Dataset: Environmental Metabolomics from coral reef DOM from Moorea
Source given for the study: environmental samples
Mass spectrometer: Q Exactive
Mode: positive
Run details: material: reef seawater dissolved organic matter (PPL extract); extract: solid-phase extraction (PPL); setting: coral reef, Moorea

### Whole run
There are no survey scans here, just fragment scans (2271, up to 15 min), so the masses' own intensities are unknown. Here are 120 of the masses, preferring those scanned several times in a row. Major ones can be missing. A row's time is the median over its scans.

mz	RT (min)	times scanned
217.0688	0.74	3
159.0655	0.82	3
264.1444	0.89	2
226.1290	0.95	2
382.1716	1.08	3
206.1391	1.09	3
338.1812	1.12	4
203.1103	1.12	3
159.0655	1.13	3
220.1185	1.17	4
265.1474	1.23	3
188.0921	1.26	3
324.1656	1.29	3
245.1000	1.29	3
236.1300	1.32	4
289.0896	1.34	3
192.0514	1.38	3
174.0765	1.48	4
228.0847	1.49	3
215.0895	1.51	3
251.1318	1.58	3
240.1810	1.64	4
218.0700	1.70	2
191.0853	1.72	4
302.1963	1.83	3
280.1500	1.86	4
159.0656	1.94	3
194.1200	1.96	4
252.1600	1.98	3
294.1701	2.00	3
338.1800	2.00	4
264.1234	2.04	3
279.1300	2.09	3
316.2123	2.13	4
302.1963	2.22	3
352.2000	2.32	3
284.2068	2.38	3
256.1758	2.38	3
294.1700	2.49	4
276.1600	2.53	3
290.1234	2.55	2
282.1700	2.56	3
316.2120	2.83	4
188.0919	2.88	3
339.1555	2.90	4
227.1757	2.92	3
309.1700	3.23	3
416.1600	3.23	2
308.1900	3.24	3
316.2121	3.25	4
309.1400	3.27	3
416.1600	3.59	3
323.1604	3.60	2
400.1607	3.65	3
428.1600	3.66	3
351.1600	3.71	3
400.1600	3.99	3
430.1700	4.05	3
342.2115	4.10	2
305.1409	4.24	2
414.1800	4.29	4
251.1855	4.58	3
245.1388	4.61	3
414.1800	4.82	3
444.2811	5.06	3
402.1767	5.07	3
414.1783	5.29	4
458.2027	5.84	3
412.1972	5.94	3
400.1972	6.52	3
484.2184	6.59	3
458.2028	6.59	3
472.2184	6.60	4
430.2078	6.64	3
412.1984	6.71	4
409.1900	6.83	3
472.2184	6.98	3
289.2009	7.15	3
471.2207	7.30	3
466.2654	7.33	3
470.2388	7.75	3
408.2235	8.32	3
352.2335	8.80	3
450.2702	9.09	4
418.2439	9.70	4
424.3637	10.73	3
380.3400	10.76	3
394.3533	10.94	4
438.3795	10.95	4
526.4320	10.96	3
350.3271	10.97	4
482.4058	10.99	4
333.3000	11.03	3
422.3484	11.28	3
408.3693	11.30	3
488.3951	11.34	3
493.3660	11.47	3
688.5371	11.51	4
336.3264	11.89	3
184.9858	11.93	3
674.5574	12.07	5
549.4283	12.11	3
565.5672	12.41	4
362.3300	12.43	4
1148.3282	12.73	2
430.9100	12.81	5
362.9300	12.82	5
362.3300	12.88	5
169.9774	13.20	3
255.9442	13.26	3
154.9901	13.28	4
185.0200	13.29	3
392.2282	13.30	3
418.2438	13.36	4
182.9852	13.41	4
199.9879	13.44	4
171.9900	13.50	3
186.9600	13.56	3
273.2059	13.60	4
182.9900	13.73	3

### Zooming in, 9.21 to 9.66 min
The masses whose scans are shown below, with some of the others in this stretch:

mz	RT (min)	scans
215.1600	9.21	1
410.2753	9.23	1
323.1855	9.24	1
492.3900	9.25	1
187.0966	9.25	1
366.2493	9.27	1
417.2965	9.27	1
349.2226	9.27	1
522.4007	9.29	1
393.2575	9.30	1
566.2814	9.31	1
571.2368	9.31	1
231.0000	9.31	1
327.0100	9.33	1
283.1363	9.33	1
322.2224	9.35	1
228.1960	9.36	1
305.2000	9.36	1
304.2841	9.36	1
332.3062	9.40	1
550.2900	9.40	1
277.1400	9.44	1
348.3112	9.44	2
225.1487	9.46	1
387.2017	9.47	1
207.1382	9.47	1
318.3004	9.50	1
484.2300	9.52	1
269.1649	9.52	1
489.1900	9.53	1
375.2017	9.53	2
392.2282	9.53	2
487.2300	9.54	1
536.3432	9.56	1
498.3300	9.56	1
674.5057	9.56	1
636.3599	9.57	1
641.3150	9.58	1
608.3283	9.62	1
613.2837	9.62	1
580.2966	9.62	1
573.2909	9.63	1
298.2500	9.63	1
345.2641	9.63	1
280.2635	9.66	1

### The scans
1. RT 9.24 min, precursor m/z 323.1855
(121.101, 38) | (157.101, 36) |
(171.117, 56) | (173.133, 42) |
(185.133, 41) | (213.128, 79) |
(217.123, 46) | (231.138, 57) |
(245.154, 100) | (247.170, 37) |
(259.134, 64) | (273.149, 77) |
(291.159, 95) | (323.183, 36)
Composition C18H27O5+; not identified further. (p = 1.00).
Peaks:
  121.101 C9H13+
  157.101 C12H13+
  171.117 C13H15+
  173.133 C13H17+
  185.133 C14H17+
  213.128 C15H17O+
  217.123 C14H17O2+
  231.138 C15H19O2+
  245.154 C16H21O2+
  247.170 C16H23O2+
  259.134 C16H19O3+
  273.149 C17H21O3+
  291.159 C17H23O4+
  323.183 C18H27O5+ (precursor)

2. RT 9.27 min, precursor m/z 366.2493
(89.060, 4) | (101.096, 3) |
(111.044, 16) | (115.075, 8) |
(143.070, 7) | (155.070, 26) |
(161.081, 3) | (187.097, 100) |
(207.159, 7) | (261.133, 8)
C17H36NO7+; most likely C17H32O7 as [M+NH4]+. No structure assigned. (p = 0.99).
Peaks:
  89.060 C4H9O2+
  111.044 C6H7O2+
  115.075 C6H11O2+
  143.070 C7H11O3+
  155.070 C8H11O3+
  187.097 C9H15O4+
  207.159 C10H23O4+
Chance of each structure for C17H32O7 [M+NH4]+:
  CCCCOCCOCCOCCOC(=O)CCCCC(=O)OC (in silico): 0.15
  none of these: 0.85

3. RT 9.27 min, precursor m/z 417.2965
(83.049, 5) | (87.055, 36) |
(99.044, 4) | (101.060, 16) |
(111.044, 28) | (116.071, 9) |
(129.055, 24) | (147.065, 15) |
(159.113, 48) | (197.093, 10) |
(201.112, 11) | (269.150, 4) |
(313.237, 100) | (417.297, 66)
Tentative formulas, best first: C21H41N2O6+ 0.69. The first would be C21H40N2O6 as [M+H]+. If C21H41N2O6+: assigned ions: 313.237 C18H33O4+, 201.112 C10H17O4+, 197.093 C9H13N2O3+, 159.113 C7H15N2O2+, 147.065 C6H11O4+, 129.055 C6H9O3+, 116.071 C5H10NO2+, 111.044 C6H7O2+, 101.060 C5H9O2+, 87.055 C3H7N2O+, 83.049 C5H7O+. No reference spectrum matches.

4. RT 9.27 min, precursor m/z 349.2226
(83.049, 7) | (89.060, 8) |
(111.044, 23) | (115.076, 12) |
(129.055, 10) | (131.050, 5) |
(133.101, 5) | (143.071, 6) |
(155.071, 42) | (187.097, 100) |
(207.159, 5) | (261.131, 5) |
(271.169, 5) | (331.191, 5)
Comes out with scan 2, and the two masses fit one molecule, C17H32O7, as [M+NH4]+ there and [M+H]+ here. So this ion is probably C17H33O7+.
Peaks:
  83.049 C5H7O+
  89.060 C4H9O2+
  111.044 C6H7O2+
  115.076 C6H11O2+
  129.055 C6H9O3+
  131.050 C9H7O+
  133.101 C10H13+
  143.071 C7H11O3+
  155.071 C8H11O3+
  187.097 C9H15O4+
  207.159 C10H23O4+

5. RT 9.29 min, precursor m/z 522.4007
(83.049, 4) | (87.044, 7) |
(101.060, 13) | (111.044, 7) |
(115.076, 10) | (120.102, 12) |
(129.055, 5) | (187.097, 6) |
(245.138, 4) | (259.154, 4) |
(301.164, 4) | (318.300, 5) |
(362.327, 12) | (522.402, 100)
Composition C27H56NO8+; not identified further. (p = 0.97).
Peaks:
  83.049 C5H7O+
  87.044 C4H7O2+
  101.060 C5H9O2+
  111.044 C6H7O2+
  115.076 C6H11O2+
  120.102 C5H14NO2+
  129.055 C6H9O3+
  187.097 C9H15O4+
  245.138 C12H21O5+
  259.154 C13H23O5+
  318.300 C18H40NO3+
  362.327 C20H44NO4+
  522.402 C27H56NO8+ (precursor)

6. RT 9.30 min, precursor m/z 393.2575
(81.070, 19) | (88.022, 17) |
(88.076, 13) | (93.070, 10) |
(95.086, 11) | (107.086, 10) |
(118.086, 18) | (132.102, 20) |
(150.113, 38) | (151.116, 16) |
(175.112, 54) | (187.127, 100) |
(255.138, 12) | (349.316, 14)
Low-mass fragments fit 150.113 C6H16NO3+, 132.102 C6H14NO2+, 118.086 C5H12NO2+, 107.086 C8H11+, 95.086 C7H11+, 93.070 C7H9+, 88.076 C4H10NO+, 81.070 C6H9+. Formula: undetermined. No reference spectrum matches.

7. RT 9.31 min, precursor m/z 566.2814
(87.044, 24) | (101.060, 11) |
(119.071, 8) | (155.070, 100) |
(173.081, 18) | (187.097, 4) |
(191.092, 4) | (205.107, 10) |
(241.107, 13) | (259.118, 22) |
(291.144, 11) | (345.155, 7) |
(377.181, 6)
C25H44NO13+; most likely C25H40O13 as [M+NH4]+. No structure assigned. (p = 0.99). Likely class: Carboxylic acids and derivatives.
Peaks:
  87.044 C4H7O2+
  101.060 C5H9O2+
  119.071 C5H11O3+
  155.070 C8H11O3+
  173.081 C8H13O4+
  187.097 C9H15O4+
  191.092 C8H15O5+
  205.107 C9H17O5+
  241.107 C12H17O5+
  259.118 C12H19O6+
  291.144 C13H23O7+
  345.155 C16H25O8+
  377.181 C17H29O9+
Chance of each structure for C25H40O13 [M+NH4]+:
  COC(=O)CC(C)OC(=O)CC(C)OC(=O)CC(C)OC(=O)CC(C)OC(=O)CC(C)OC(=O)CC(C)O (in silico): 0.16
  none of these: 0.84

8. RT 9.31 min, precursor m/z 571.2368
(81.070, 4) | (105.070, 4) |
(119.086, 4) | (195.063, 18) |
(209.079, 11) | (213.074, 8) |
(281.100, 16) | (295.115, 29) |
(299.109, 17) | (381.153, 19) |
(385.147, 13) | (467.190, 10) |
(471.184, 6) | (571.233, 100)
Appears at about the same time as scan 7, and the two masses fit one molecule, C25H40O13, as [M+NH4]+ there and [M+Na]+ here. That would make the ion C25H40NaO13+.
Peaks:
  81.070 C6H9+
  105.070 C8H9+
  119.086 C9H11+
  195.063 C8H12NaO4+
  209.079 C9H14NaO4+
  213.074 C8H14NaO5+
  281.100 C12H18NaO6+
  295.115 C13H20NaO6+
  381.153 C17H26NaO8+
  385.147 C16H26NaO9+
  471.184 C20H32NaO11+
  571.233 C25H40NaO13+ (precursor)
Chance of each structure for C25H40O13 [M+Na]+:
  CCC(O)C(=O)OC(CC)C(=O)OC(CC)C(=O)OC(CC)C(=O)OC(CC)C(=O)OC(CC)C(=O)OC: 0.07
  COC(=O)CC(C)OC(=O)CC(C)OC(=O)CC(C)OC(=O)CC(C)OC(=O)CC(C)OC(=O)CC(C)O (in silico): 0.06
  none of these: 0.87

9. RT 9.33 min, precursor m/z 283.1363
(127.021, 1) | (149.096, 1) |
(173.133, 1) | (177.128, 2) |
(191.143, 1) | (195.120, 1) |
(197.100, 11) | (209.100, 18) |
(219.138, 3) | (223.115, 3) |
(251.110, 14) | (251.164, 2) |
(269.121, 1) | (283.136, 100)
C15H23O3S+; most likely C15H22O3S as [M+H]+. No structure assigned. (p = 0.83).
Peaks:
  127.021 C6H7OS+
  149.096 C10H13O+
  173.133 C13H17+
  177.128 C12H17O+
  191.143 C13H19O+
  195.120 C12H19S+
  197.100 C11H17OS+
  209.100 C12H17OS+
  219.138 C14H19O2+
  223.115 C13H19OS+
  251.110 C14H19O2S+
  251.164 C15H23O3+
  269.121 C14H21O3S+
  283.136 C15H23O3S+ (precursor)
Chance of each structure for C15H22O3S [M+H]+:
  CCC=CCC1C(=O)C=C(SCC)C1CC(=O)OC: 0.13
  COC(=O)C=CC1C2C3(CCC(C)C12C)OCCS3: 0.08
  CCC(=O)OCCSC(=O)C1=CCC2CC1C2(C)C: 0.04
  none of these: 0.75

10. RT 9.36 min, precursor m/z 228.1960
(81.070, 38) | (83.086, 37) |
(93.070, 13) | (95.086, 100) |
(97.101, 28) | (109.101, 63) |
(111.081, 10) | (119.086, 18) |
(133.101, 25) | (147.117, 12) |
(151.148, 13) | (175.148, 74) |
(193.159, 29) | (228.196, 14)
Composition C13H26NO2+; not identified further. (p = 1.00). Likely class: Fatty Acyls.
Peaks:
  81.070 C6H9+
  83.086 C6H11+
  93.070 C7H9+
  95.086 C7H11+
  97.101 C7H13+
  109.101 C8H13+
  111.081 C7H11O+
  119.086 C9H11+
  133.101 C10H13+
  147.117 C11H15+
  151.148 C11H19+
  175.148 C13H19+
  193.159 C13H21O+
  228.196 C13H26NO2+ (precursor)

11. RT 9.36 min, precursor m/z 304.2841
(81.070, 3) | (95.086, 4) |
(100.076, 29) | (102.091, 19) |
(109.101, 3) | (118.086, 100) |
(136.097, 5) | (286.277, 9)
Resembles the [M+H]+ spectrum of Lauryldiethanolamine (CCCCCCCCCCCCN(CCO)CCO, m/z 274.2741); the precursor differs by +CH2O. Ion C17H38NO3+, neutral C17H37NO3. The formula is firmer than the structure.
Peaks:
  100.076 C5H10NO+
  102.091 C5H12NO+
  118.086 C5H12NO2+
  136.097 C5H14NO3+

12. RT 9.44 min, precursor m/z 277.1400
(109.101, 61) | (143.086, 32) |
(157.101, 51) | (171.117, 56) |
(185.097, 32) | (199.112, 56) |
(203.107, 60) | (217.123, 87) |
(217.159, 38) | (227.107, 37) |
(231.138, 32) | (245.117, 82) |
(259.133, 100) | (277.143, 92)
Low-mass fragments fit 109.101 C8H13+. Formula: undetermined. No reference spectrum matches.

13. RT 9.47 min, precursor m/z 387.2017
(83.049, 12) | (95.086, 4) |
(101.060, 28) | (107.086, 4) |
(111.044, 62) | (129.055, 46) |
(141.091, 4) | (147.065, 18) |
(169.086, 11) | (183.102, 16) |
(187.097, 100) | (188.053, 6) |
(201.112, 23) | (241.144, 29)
C19H31O8+; most likely C19H30O8 as [M+H]+. No structure assigned. (p = 0.87).
Peaks:
  83.049 C5H7O+
  101.060 C5H9O2+
  111.044 C6H7O2+
  129.055 C6H9O3+
  141.091 C8H13O2+
  147.065 C6H11O4+
  169.086 C9H13O3+
  183.102 C10H15O3+
  187.097 C9H15O4+
  201.112 C10H17O4+
  241.144 C13H21O4+

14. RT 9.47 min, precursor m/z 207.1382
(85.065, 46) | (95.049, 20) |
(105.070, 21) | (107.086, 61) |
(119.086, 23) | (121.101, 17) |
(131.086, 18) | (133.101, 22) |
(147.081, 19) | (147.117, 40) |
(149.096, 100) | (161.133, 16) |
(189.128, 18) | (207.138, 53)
Composition C13H19O2+; not identified further. (p = 1.00).
Peaks:
  85.065 C5H9O+
  95.049 C6H7O+
  105.070 C8H9+
  107.086 C8H11+
  119.086 C9H11+
  121.101 C9H13+
  131.086 C10H11+
  133.101 C10H13+
  147.081 C10H11O+
  147.117 C11H15+
  149.096 C10H13O+
  161.133 C12H17+
  189.128 C13H17O+
  207.138 C13H19O2+ (precursor)

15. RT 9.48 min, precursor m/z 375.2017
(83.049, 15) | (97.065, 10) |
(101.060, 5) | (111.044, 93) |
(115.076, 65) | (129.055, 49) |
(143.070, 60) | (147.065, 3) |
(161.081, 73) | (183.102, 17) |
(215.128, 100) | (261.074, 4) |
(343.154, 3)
C18H31O8+; most likely C18H30O8 as [M+H]+. No structure assigned. (p = 0.97).
Peaks:
  83.049 C5H7O+
  97.065 C6H9O+
  101.060 C5H9O2+
  111.044 C6H7O2+
  115.076 C6H11O2+
  129.055 C6H9O3+
  143.070 C7H11O3+
  161.081 C7H13O4+
  183.102 C10H15O3+
  215.128 C11H19O4+
Chance of each structure for C18H30O8 [M+H]+:
  COC(=O)CCCCC(=O)OCCCCOC(=O)CCCCC(=O)OC: 0.16
  none of these: 0.84

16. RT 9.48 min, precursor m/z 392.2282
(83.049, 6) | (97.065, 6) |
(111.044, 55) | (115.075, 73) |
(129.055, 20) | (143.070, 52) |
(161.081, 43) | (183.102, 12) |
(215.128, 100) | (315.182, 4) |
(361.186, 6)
Appears at about the same time as scan 15, and the two masses fit one molecule, C18H30O8, as [M+H]+ there and [M+NH4]+ here. That would make the ion C18H34NO8+.
Peaks:
  83.049 C5H7O+
  97.065 C6H9O+
  111.044 C6H7O2+
  115.075 C6H11O2+
  129.055 C6H9O3+
  143.070 C7H11O3+
  161.081 C7H13O4+
  183.102 C10H15O3+
  215.128 C11H19O4+
  361.186 C17H29O8+
Chance of each structure for C18H30O8 [M+NH4]+:
  COC(=O)CCCCC(=O)OCCCCOC(=O)CCCCC(=O)OC: 0.27
  none of these: 0.73

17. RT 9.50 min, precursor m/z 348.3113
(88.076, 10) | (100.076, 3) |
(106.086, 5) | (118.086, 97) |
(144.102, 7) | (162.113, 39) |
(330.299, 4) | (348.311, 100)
Composition C19H42NO4+; not identified further. (p = 1.00). Likely class: Organooxygen compounds.
Peaks:
  88.076 C4H10NO+
  106.086 C4H12NO2+
  118.086 C5H12NO2+
  144.102 C7H14NO2+
  162.113 C7H16NO3+
  348.311 C19H42NO4+ (precursor)

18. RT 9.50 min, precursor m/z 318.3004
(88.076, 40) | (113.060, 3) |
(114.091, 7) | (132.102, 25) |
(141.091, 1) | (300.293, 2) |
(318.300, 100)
Composition C18H40NO3+; not identified further. (p = 1.00).
Peaks:
  88.076 C4H10NO+
  113.060 C6H9O2+
  114.091 C6H12NO+
  132.102 C6H14NO2+
  318.300 C18H40NO3+ (precursor)

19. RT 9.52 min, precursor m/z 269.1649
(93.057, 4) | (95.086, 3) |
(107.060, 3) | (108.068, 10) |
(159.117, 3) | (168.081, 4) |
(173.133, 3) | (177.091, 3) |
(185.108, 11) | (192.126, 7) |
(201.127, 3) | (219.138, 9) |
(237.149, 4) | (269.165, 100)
C17H21N2O+; most likely C17H20N2O as [M+H]+. No structure assigned. (p = 0.78).
Peaks:
  93.057 C6H7N+•
  95.086 C7H11+
  107.060 C6H7N2+
  108.068 C6H8N2+•
  159.117 C12H15+
  168.081 C12H10N+
  173.133 C13H17+
  185.108 C12H13N2+
  192.126 C11H16N2O+•
  201.127 C14H17O+
  269.165 C17H21N2O+ (precursor)

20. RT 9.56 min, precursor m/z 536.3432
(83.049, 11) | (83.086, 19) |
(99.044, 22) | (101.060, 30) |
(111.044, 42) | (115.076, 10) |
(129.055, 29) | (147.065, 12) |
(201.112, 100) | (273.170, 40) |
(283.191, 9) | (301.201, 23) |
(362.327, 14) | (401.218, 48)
Tentative formulas, best first: C26H50NO10+ 0.82. If C26H50NO10+: assigned ions: 362.327 C20H44NO4+, 301.201 C16H29O5+, 283.191 C16H27O4+, 273.170 C14H25O5+, 201.112 C10H17O4+, 147.065 C6H11O4+, 129.055 C6H9O3+, 115.076 C6H11O2+, 111.044 C6H7O2+, 101.060 C5H9O2+, 99.044 C5H7O2+, 83.086 C6H11+, 83.049 C5H7O+. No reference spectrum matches.

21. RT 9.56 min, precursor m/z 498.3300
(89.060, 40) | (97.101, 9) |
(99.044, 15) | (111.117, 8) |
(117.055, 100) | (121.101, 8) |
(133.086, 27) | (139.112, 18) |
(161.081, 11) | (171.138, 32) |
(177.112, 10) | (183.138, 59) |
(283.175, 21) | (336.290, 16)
C23H48NO10+; most likely C23H44O10 as [M+NH4]+. No structure assigned. (p = 0.98).
Peaks:
  89.060 C4H9O2+
  97.101 C7H13+
  99.044 C5H7O2+
  111.117 C8H15+
  117.055 C5H9O3+
  121.101 C9H13+
  133.086 C6H13O3+
  139.112 C9H15O+
  161.081 C7H13O4+
  171.138 C10H19O2+
  177.112 C8H17O4+
  183.138 C11H19O2+
  283.175 C12H27O7+
  336.290 C21H38NO2+

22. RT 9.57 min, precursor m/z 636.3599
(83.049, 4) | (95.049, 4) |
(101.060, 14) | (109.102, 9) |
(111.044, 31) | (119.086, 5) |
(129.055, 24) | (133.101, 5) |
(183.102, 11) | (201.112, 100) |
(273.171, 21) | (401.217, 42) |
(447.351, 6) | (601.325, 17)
C30H54NO13+; most likely C30H50O13 as [M+NH4]+. No structure assigned. (p = 0.97).
Peaks:
  83.049 C5H7O+
  95.049 C6H7O+
  101.060 C5H9O2+
  109.102 C8H13+
  111.044 C6H7O2+
  119.086 C9H11+
  129.055 C6H9O3+
  133.101 C10H13+
  183.102 C10H15O3+
  201.112 C10H17O4+
  273.171 C14H25O5+
  401.217 C20H33O8+

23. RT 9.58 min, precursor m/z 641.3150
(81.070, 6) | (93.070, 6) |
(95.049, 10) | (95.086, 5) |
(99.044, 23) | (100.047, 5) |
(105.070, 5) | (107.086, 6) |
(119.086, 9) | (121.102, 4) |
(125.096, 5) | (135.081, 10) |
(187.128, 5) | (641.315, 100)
Elutes with scan 22, and the two masses fit one molecule, C30H50O13, as [M+NH4]+ there and [M+Na]+ here. The ion is then C30H50NaO13+.
Peaks:
  81.070 C6H9+
  93.070 C7H9+
  95.049 C6H7O+
  95.086 C7H11+
  99.044 C5H7O2+
  105.070 C8H9+
  107.086 C8H11+
  119.086 C9H11+
  121.102 C9H13+
  125.096 C8H13O+
  135.081 C9H11O+
  641.315 C30H50NaO13+ (precursor)

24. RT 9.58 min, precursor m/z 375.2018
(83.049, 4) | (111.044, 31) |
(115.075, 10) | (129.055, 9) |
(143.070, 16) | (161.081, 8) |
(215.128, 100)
Composition C18H31O8+; not identified further. (p = 1.00).
Peaks:
  111.044 C6H7O2+
  115.075 C6H11O2+
  129.055 C6H9O3+
  143.070 C7H11O3+
  161.081 C7H13O4+
  215.128 C11H19O4+

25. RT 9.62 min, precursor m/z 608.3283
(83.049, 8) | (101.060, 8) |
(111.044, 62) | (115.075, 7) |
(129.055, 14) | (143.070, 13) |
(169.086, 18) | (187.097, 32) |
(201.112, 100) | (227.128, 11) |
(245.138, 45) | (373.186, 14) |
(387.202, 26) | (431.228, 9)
C28H50NO13+; most likely C28H46O13 as [M+NH4]+. No structure assigned. (p = 0.99).
Peaks:
  83.049 C5H7O+
  101.060 C5H9O2+
  111.044 C6H7O2+
  115.075 C6H11O2+
  129.055 C6H9O3+
  143.070 C7H11O3+
  169.086 C9H13O3+
  187.097 C9H15O4+
  201.112 C10H17O4+
  227.128 C12H19O4+
  245.138 C12H21O5+
  373.186 C18H29O8+
  387.202 C19H31O8+
  431.228 C21H35O9+

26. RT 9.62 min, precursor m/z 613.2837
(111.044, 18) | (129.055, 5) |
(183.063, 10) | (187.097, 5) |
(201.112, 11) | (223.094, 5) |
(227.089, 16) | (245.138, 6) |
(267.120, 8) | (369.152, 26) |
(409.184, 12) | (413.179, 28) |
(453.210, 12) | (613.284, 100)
Comes out with scan 25, and the two masses fit one molecule, C28H46O13, as [M+NH4]+ there and [M+Na]+ here. The ion is then C28H46NaO13+.
Peaks:
  111.044 C6H7O2+
  129.055 C6H9O3+
  183.063 C7H12NaO4+
  187.097 C9H15O4+
  201.112 C10H17O4+
  223.094 C10H16NaO4+
  227.089 C9H16NaO5+
  245.138 C12H21O5+
  267.120 C12H20NaO5+
  369.152 C16H26NaO8+
  409.184 C19H30NaO8+
  413.179 C18H30NaO9+
  453.210 C21H34NaO9+
  613.284 C28H46NaO13+ (precursor)

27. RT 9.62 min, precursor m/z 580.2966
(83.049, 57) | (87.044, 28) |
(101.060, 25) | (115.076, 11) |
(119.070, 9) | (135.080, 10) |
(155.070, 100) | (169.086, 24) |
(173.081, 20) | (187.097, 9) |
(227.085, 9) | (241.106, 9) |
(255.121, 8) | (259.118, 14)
C26H46NO13+; most likely C26H42O13 as [M+NH4]+. No structure assigned. (p = 0.99).
Peaks:
  83.049 C5H7O+
  87.044 C4H7O2+
  101.060 C5H9O2+
  115.076 C6H11O2+
  119.070 C5H11O3+
  135.080 C9H11O+
  155.070 C8H11O3+
  169.086 C9H13O3+
  173.081 C8H13O4+
  187.097 C9H15O4+
  227.085 C18H11+
  259.118 C12H19O6+

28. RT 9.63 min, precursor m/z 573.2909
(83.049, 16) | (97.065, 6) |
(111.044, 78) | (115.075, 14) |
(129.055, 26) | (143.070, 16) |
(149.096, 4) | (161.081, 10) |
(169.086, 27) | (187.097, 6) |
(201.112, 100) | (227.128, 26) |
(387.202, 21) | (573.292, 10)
Elutes with scan 25, and together they fit one molecule, C28H46O13, as [M+NH4]+ there and [M+H-H2O]+ here. So this ion is probably C28H45O12+.
Peaks:
  83.049 C5H7O+
  97.065 C6H9O+
  111.044 C6H7O2+
  115.075 C6H11O2+
  129.055 C6H9O3+
  143.070 C7H11O3+
  161.081 C7H13O4+
  169.086 C9H13O3+
  187.097 C9H15O4+
  201.112 C10H17O4+
  227.128 C12H19O4+
  387.202 C19H31O8+
  573.292 C28H45O12+ (precursor)

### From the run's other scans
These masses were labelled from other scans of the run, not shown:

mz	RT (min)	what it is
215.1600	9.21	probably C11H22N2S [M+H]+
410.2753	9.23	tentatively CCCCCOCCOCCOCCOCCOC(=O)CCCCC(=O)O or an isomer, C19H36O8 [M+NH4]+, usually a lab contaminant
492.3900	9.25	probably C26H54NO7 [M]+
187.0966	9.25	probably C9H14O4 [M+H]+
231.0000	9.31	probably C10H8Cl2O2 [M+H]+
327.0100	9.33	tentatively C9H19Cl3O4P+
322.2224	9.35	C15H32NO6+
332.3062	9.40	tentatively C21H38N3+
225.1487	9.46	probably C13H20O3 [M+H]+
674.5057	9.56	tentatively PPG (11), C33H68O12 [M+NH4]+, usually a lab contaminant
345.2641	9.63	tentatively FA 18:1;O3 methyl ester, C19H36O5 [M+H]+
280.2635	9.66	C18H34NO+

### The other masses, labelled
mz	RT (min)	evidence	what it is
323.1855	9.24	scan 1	C18H27O5+
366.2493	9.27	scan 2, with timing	probably [M+NH4]+ of the molecule that gives 349.2226 (C17H32O7)
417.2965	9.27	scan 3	unlabelled
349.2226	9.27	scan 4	probably C17H32O7 [M+H]+
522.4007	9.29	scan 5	C27H56NO8+
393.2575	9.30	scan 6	unlabelled
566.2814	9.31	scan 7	probably C25H40O13 [M+NH4]+
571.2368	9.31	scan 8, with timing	probably [M+Na]+ of the molecule that gives 566.2814 (C25H40O13)
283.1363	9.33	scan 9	probably C15H22O3S [M+H]+
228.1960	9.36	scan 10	C13H26NO2+
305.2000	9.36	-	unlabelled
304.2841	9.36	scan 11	probably C17H37NO3 [M+H]+
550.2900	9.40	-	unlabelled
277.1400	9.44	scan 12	unlabelled
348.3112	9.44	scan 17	C19H42NO4+
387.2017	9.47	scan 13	probably C19H30O8 [M+H]+
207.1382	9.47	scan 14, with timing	probably [M+H-H2O]+ of the molecule that gives 225.1487 (C13H20O3)
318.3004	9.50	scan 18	C18H40NO3+
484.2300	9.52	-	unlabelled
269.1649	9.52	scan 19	probably C17H20N2O [M+H]+
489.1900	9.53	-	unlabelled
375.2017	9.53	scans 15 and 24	probably C18H30O8 [M+H]+
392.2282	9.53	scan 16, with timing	probably [M+NH4]+ of the molecule that gives 375.2017 (C18H30O8)
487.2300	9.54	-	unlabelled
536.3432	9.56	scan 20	unlabelled
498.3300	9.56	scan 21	probably C23H44O10 [M+NH4]+
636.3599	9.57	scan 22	probably C30H50O13 [M+NH4]+
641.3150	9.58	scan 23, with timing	probably [M+Na]+ of the molecule that gives 636.3599 (C30H50O13)
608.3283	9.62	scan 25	probably C28H46O13 [M+NH4]+
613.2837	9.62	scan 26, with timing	probably [M+Na]+ of the molecule that gives 608.3283 (C28H46O13)
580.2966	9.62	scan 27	probably C26H42O13 [M+NH4]+
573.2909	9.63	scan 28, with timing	probably [M+H-H2O]+ of the molecule that gives 608.3283 (C28H46O13)
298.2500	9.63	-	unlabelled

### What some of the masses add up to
- At 9.27 min, 2 masses probably come from one molecule, C17H32O7: 349.2226 [M+H]+ and 366.2493 [M+NH4]+.
- At 9.31 min, 2 masses probably come from one molecule, C25H40O13: 566.2814 [M+NH4]+ and 571.2368 [M+Na]+.
- At 9.46 min, 2 masses probably come from one molecule, C13H20O3: 225.1487 [M+H]+ and 207.1382 [M+H-H2O]+.
- At 9.53 min, 2 masses probably come from one molecule, C18H30O8: 375.2017 [M+H]+ and 392.2282 [M+NH4]+.
- At 9.57 min, 2 masses probably come from one molecule, C30H50O13: 636.3599 [M+NH4]+ and 641.3150 [M+Na]+.
- At 9.62 min, 3 masses probably come from one molecule, C28H46O13: 608.3283 [M+NH4]+, 613.2837 [M+Na]+ and 573.2909 [M+H-H2O]+.